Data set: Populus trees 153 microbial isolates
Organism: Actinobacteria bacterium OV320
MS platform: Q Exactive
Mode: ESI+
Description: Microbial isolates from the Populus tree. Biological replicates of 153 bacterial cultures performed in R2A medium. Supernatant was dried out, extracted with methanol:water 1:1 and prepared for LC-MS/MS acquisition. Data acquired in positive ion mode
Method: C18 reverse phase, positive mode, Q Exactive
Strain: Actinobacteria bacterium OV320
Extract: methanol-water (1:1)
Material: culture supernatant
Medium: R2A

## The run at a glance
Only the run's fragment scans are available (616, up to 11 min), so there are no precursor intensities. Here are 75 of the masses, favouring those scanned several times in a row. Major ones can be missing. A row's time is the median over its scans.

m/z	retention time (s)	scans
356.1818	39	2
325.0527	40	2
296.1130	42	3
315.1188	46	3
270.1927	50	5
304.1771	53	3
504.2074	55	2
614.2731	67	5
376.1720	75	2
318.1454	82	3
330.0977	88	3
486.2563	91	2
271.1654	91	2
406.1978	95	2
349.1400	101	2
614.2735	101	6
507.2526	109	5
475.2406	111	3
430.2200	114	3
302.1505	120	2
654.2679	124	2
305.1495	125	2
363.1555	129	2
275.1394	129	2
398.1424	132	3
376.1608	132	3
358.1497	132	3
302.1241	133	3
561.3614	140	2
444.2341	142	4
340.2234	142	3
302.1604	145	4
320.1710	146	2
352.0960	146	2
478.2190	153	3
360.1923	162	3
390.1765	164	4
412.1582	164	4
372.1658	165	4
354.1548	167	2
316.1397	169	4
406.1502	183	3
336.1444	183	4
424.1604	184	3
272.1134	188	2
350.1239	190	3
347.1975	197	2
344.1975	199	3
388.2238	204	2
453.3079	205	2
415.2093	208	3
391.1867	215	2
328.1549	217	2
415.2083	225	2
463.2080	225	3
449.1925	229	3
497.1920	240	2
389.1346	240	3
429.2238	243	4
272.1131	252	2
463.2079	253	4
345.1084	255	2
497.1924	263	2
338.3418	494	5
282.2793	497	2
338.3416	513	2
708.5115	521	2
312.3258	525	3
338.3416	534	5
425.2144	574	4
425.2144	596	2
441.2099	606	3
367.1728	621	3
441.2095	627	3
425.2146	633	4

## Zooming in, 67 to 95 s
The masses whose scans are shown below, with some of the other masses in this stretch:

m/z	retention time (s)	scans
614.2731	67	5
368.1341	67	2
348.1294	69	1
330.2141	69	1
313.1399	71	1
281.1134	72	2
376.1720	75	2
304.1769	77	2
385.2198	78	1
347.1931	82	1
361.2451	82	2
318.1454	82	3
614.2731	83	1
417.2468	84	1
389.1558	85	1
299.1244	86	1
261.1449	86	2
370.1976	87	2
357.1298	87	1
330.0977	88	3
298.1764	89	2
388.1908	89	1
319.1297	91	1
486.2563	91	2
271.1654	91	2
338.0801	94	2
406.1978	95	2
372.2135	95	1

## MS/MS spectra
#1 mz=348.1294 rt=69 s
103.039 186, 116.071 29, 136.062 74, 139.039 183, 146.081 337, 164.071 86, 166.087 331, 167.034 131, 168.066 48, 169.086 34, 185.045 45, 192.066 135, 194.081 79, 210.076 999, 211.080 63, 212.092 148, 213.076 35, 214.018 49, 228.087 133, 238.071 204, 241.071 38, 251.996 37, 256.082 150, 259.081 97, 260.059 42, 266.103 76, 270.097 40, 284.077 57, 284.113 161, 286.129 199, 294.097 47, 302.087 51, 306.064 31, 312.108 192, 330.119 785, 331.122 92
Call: Ion formula C14H22NO9+; adduct and structure open.
Fragment ions: m/z 330.119 C14H20NO8+ (loss of H2O) | m/z 312.108 C14H18NO7+ (loss of 2 H2O) | m/z 302.087 C12H16NO8+ (loss of C2H6O) | m/z 294.097 C14H16NO6+ (loss of 3 H2O) | m/z 286.129 C13H20NO6+ (loss of CH2O3) | m/z 284.113 C13H18NO6+ (loss of CH2O2 + H2O) | m/z 284.077 C12H14NO7+ | m/z 266.103 C13H16NO5+ | m/z 259.081 C11H15O7+ (loss of C3H7NO2) | m/z 256.082 C11H14NO6+ (loss of C3H8O3) | m/z 238.071 C11H12NO5+ | m/z 228.087 C10H14NO5+ | m/z 212.092 C10H14NO4+ | m/z 210.076 C10H12NO4+ | m/z 194.081 C10H12NO3+ | m/z 185.045 C8H9O5+ | m/z 168.066 C8H10NO3+ | m/z 167.034 C8H7O4+ | m/z 166.087 C9H12NO2+ | m/z 164.071 C9H10NO2+ | m/z 146.081 C6H12NO3+ | m/z 139.039 C7H7O3+ | m/z 103.039 C4H7O3+

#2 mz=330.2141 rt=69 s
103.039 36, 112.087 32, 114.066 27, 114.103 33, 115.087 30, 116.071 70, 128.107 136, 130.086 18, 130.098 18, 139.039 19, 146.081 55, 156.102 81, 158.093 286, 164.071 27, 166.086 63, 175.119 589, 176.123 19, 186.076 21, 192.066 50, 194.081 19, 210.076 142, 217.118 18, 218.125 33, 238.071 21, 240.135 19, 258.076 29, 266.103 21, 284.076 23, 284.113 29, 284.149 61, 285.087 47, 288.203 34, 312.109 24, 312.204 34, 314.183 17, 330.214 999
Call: C14H28N5O4+; most likely C14H27N5O4 as [M+H]+. No structure assigned.
Fragment ions: m/z 330.214 precursor | m/z 312.204 C14H26N5O3+ (loss of H2O) | m/z 288.203 C12H26N5O3+ (loss of C2H2O) | m/z 284.149 C12H20N4O4+• | m/z 218.125 C7H16N5O3+ | m/z 175.119 C6H15N4O2+ | m/z 166.086 C9H12NO2+ | m/z 164.071 C9H10NO2+ | m/z 158.093 C6H12N3O2+ | m/z 156.102 C8H14NO2+ | m/z 146.081 C6H12NO3+ | m/z 128.107 C7H14NO+ | m/z 116.071 C5H10NO2+ | m/z 115.087 C5H11N2O+ | m/z 114.103 C5H12N3+ | m/z 114.066 C4H8N3O+ | m/z 112.087 C5H10N3+ | m/z 103.039 C4H7O3+

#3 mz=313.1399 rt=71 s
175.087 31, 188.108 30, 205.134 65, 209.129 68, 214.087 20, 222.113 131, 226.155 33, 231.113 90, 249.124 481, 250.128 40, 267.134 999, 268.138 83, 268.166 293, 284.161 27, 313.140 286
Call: C14H21N2O6+; most likely C14H20N2O6 as [M+H]+. No structure assigned. Likely class: Carboxylic acids and derivatives.
Fragment ions: m/z 313.140 precursor | m/z 267.134 C13H19N2O4+ (loss of CH2O2) | m/z 249.124 C13H17N2O3+ (loss of CH2O2 + H2O) | m/z 231.113 C13H15N2O2+ | m/z 222.113 C12H16NO3+ (loss of C2H5NO3) | m/z 209.129 C11H17N2O2+ | m/z 205.134 C12H17N2O+

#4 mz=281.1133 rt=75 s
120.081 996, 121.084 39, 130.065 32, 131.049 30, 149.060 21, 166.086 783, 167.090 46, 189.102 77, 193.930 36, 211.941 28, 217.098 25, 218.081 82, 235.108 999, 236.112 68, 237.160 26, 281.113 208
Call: Level 3: C13H16N2O5 | [M+H]+ | Asp-Phe or isomer | NC(CC(=O)O)C(O)=NC(Cc1ccccc1)C(=O)O. Class: Organic acids and derivatives / Carboxylic acids and derivatives.
Fragment ions: m/z 281.113 precursor | m/z 235.108 C12H15N2O3+ (loss of CH2O2) | m/z 217.098 C12H13N2O2+ (loss of CH2O2 + H2O) | m/z 166.086 C9H12NO2+ | m/z 149.060 C9H9O2+ | m/z 131.049 C9H7O+ | m/z 130.065 C9H8N+ | m/z 120.081 C8H10N+

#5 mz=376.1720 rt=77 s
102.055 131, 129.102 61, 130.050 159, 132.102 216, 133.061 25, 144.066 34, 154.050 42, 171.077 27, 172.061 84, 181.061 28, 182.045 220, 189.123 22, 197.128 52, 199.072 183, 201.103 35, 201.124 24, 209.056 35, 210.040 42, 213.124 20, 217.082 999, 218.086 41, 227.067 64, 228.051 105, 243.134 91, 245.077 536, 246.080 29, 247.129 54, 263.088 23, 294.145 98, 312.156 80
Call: C15H26N3O8+; most likely C15H25N3O8 as [M+H]+. No structure assigned.
Fragment ions: m/z 312.156 C14H22N3O5+ (loss of CH2O2 + H2O) | m/z 294.145 C14H20N3O4+ | m/z 247.129 C10H19N2O5+ | m/z 245.077 C9H13N2O6+ | m/z 243.134 C11H19N2O4+ | m/z 228.051 C9H10NO6+ | m/z 227.067 C9H11N2O5+ | m/z 217.082 C8H13N2O5+ | m/z 199.072 C8H11N2O4+ | m/z 197.128 C10H17N2O2+ | m/z 182.045 C8H8NO4+ | m/z 172.061 C7H10NO4+ | m/z 154.050 C7H8NO3+ | m/z 132.102 C6H14NO2+ | m/z 130.050 C5H8NO3+ | m/z 129.102 C6H13N2O+ | m/z 102.055 C4H8NO2+

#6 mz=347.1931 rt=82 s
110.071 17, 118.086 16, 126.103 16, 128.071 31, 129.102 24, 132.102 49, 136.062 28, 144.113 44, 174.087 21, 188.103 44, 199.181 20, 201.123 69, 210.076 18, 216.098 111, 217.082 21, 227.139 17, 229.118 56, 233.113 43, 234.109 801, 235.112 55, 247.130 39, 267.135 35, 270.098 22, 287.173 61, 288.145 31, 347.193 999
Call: Ion formula probably C14H27N4O6+.
Fragment ions: m/z 347.193 precursor | m/z 287.173 C12H23N4O4+ (loss of C2H4O2) | m/z 267.135 C13H19N2O4+ | m/z 247.130 C10H19N2O5+ | m/z 234.109 C8H16N3O5+ | m/z 233.113 C9H17N2O5+ | m/z 229.118 C10H17N2O4+ | m/z 216.098 C8H14N3O4+ | m/z 201.123 C9H17N2O3+ | m/z 188.103 C7H14N3O3+ | m/z 144.113 C6H14N3O+ | m/z 132.102 C6H14NO2+

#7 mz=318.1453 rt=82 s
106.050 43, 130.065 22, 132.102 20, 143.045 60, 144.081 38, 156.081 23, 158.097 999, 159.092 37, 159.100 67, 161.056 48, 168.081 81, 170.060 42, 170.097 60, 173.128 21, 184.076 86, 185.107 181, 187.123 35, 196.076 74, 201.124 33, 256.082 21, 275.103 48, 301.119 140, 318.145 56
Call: C16H20N3O4+; most likely C16H19N3O4 as [M+H]+. No structure assigned. Likely class: Harmala alkaloids.
Possible structures for C16H19N3O4 [M+H]+ (probability): CC1NC(C(=O)NC(CO)C(=O)O)Cc2c1[nH]c1ccccc21 (in silico) (14%) | not listed (86%)
Fragment ions: m/z 318.145 precursor | m/z 301.119 C16H17N2O4+ (loss of NH3) | m/z 275.103 C14H15N2O4+ (loss of C2H5N) | m/z 196.076 C13H10NO+ | m/z 185.107 C12H13N2+ | m/z 184.076 C12H10NO+ | m/z 170.097 C12H12N+ | m/z 170.060 C11H8NO+ | m/z 168.081 C12H10N+ | m/z 161.056 C5H9N2O4+ | m/z 158.097 C11H12N+ | m/z 143.045 C5H7N2O3+ | m/z 106.050 C3H8NO3+

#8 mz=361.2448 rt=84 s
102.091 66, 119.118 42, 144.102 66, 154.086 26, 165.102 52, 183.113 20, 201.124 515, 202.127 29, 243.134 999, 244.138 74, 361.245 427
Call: Tentatively CC(=O)N(O)CCCCCNC(=O)CCC(=O)N(O)CCCCCN (C16H32N4O5, [M+H]+). Likely class: Fatty Acyls.
Possible structures for C16H32N4O5 [M+H]+ (probability): CC(=O)N(O)CCCCCNC(=O)CCC(=O)N(O)CCCCCN (64%) | not listed (36%)
Fragment ions: m/z 361.245 precursor | m/z 243.134 C11H19N2O4+ | m/z 201.124 C9H17N2O3+ | m/z 165.102 C9H13N2O+ | m/z 144.102 C7H14NO2+ | m/z 119.118 C5H15N2O+ | m/z 102.091 C5H12NO+

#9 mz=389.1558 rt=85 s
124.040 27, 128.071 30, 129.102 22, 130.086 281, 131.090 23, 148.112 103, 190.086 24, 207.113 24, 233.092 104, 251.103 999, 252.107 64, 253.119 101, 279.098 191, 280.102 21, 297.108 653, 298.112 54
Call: Ion formula probably C16H25N2O9+.
Fragment ions: m/z 297.108 C13H17N2O6+ (loss of C3H8O3) | m/z 279.098 C13H15N2O5+ | m/z 253.119 C12H17N2O4+ | m/z 251.103 C12H15N2O4+ | m/z 148.112 C10H14N+ | m/z 130.086 C6H12NO2+

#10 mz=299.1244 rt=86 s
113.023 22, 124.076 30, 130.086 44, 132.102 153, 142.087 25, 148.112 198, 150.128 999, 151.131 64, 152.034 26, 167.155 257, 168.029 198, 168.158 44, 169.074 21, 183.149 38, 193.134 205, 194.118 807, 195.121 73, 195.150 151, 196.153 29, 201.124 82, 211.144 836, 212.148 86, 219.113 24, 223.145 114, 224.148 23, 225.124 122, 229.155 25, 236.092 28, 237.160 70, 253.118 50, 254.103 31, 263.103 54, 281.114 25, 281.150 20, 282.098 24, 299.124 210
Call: Formula C13H18N2O6 ([M+H]+), rings plus double bonds: 6. No structure assigned.
Fragment ions: m/z 299.124 precursor | m/z 263.103 C13H15N2O4+ (loss of 2 H2O) | m/z 253.118 C12H17N2O4+ (loss of CH2O2) | m/z 225.124 C11H17N2O3+ (loss of C2H2O3) | m/z 211.144 C11H19N2O2+ (loss of C2O4) | m/z 201.124 C9H17N2O3+ (loss of C4H2O3) | m/z 194.118 C11H16NO2+ | m/z 193.134 C11H17N2O+ | m/z 168.029 C7H6NO4+ | m/z 167.155 C10H19N2+ | m/z 150.128 C10H16N+ | m/z 148.112 C10H14N+ | m/z 132.102 C6H14NO2+ | m/z 130.086 C6H12NO2+

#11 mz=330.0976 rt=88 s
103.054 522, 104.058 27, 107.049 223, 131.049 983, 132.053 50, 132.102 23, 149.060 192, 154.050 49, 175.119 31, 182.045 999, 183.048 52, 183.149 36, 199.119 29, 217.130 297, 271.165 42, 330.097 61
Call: Ion formula probably C17H16NO6+.
Fragment ions: m/z 330.097 precursor | m/z 182.045 C8H8NO4+ | m/z 154.050 C7H8NO3+ | m/z 149.060 C9H9O2+ | m/z 131.049 C9H7O+ | m/z 107.049 C7H7O+ | m/z 103.054 C8H7+

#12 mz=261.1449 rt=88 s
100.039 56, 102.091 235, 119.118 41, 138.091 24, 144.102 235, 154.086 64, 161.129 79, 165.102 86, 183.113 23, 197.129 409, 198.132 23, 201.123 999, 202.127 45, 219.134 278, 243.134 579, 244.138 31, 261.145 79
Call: C11H21N2O5+; most likely C11H20N2O5 as [M+H]+. No structure assigned. Likely class: Fatty Acyls.
Possible structures for C11H20N2O5 [M+H]+ (probability): CC(=O)N(O)CCCCCNC(=O)CCC(=O)O (in silico) (20%) | not listed (80%)
Fragment ions: m/z 261.145 precursor | m/z 243.134 C11H19N2O4+ (loss of H2O) | m/z 219.134 C9H19N2O4+ (loss of C2H2O) | m/z 201.123 C9H17N2O3+ (loss of C2H4O2) | m/z 197.129 C10H17N2O2+ (loss of CH2O2 + H2O) | m/z 165.102 C9H13N2O+ | m/z 161.129 C7H17N2O2+ | m/z 154.086 C8H12NO2+ | m/z 144.102 C7H14NO2+ | m/z 119.118 C5H15N2O+ | m/z 102.091 C5H12NO+ | m/z 100.039 C4H6NO2+

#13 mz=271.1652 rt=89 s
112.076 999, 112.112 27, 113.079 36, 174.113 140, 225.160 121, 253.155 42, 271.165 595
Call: C13H23N2O4+; most likely C13H22N2O4 as [M+H]+. No structure assigned. Likely class: Carboxylic acids and derivatives.
Fragment ions: m/z 271.165 precursor | m/z 253.155 C13H21N2O3+ (loss of H2O) | m/z 225.160 C12H21N2O2+ (loss of CH2O2) | m/z 174.113 C8H16NO3+ (loss of C5H7NO) | m/z 112.076 C6H10NO+

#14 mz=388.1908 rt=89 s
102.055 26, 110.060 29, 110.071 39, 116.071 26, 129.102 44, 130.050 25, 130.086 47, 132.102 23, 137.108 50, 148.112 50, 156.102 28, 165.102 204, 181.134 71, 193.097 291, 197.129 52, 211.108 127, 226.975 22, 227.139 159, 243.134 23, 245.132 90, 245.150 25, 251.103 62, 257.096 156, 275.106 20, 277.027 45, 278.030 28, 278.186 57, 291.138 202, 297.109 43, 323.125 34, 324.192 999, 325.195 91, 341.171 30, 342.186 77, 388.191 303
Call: C17H30N3O5S+; most likely C17H29N3O5S as [M+H]+. No structure assigned. Likely class: Carboxylic acids and derivatives.
Fragment ions: m/z 388.191 precursor | m/z 342.186 C16H28N3O3S+ (loss of CH2O2) | m/z 324.192 C16H26N3O4+ (loss of CH4OS) | m/z 291.138 C12H23N2O4S+ (loss of C5H7NO) | m/z 278.186 C15H24N3O2+ | m/z 257.096 C11H17N2O3S+ | m/z 251.103 C12H15N2O4+ | m/z 245.132 C11H21N2O2S+ | m/z 227.139 C11H19N2O3+ | m/z 211.108 C10H15N2O3+ | m/z 197.129 C10H17N2O2+ | m/z 193.097 C10H13N2O2+ | m/z 181.134 C10H17N2O+ | m/z 165.102 C9H13N2O+ | m/z 148.112 C10H14N+ | m/z 137.108 C8H13N2+ | m/z 130.086 C6H12NO2+ | m/z 129.102 C6H13N2O+

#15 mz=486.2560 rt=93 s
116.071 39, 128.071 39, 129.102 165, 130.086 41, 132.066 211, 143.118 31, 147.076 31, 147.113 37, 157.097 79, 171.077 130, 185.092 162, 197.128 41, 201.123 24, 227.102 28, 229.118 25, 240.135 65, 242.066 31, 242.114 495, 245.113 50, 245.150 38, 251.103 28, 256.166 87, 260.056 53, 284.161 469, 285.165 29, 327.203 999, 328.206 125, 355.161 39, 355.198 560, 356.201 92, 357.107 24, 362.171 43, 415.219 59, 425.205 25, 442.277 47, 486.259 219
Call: C21H36N5O8+; most likely C21H35N5O8 as [M+H]+. No structure assigned. Likely class: Carboxylic acids and derivatives.
Fragment ions: m/z 486.259 precursor | m/z 415.219 C18H31N4O7+ (loss of C3H5NO) | m/z 362.171 C18H24N3O5+ | m/z 355.198 C16H27N4O5+ | m/z 284.161 C13H22N3O4+ | m/z 256.166 C12H22N3O3+ | m/z 245.113 C10H17N2O5+ | m/z 242.114 C10H16N3O4+ | m/z 240.135 C11H18N3O3+ | m/z 197.128 C10H17N2O2+ | m/z 185.092 C8H13N2O3+ | m/z 171.077 C7H11N2O3+ | m/z 157.097 C7H13N2O2+ | m/z 132.066 C5H10NO3+ | m/z 130.086 C6H12NO2+ | m/z 129.102 C6H13N2O+

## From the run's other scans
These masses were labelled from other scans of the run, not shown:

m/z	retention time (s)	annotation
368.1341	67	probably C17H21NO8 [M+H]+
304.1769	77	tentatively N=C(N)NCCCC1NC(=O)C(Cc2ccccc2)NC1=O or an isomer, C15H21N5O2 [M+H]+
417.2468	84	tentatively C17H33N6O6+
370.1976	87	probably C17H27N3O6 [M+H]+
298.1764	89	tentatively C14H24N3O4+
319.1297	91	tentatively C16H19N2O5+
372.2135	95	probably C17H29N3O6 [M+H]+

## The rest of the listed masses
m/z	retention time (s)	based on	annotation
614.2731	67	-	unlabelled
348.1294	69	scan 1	C14H22NO9+
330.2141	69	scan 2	probably C14H27N5O4 [M+H]+
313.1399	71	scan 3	probably C14H20N2O6 [M+H]+
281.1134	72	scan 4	tentatively Asp-Phe or an isomer, C13H16N2O5 [M+H]+
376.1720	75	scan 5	probably C15H25N3O8 [M+H]+
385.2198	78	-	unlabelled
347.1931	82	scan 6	tentatively C14H27N4O6+
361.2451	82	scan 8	tentatively CC(=O)N(O)CCCCCNC(=O)CCC(=O)N(O)CCCCCN, C16H32N4O5 [M+H]+
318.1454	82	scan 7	probably C16H19N3O4 [M+H]+
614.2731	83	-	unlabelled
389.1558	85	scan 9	tentatively C16H25N2O9+
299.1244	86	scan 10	probably C13H18N2O6 [M+H]+
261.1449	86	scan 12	probably C11H20N2O5 [M+H]+
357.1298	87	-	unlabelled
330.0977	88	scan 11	tentatively C17H16NO6+
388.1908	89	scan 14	probably C17H29N3O5S [M+H]+
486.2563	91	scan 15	probably C21H35N5O8 [M+H]+
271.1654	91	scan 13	probably C13H22N2O4 [M+H]+
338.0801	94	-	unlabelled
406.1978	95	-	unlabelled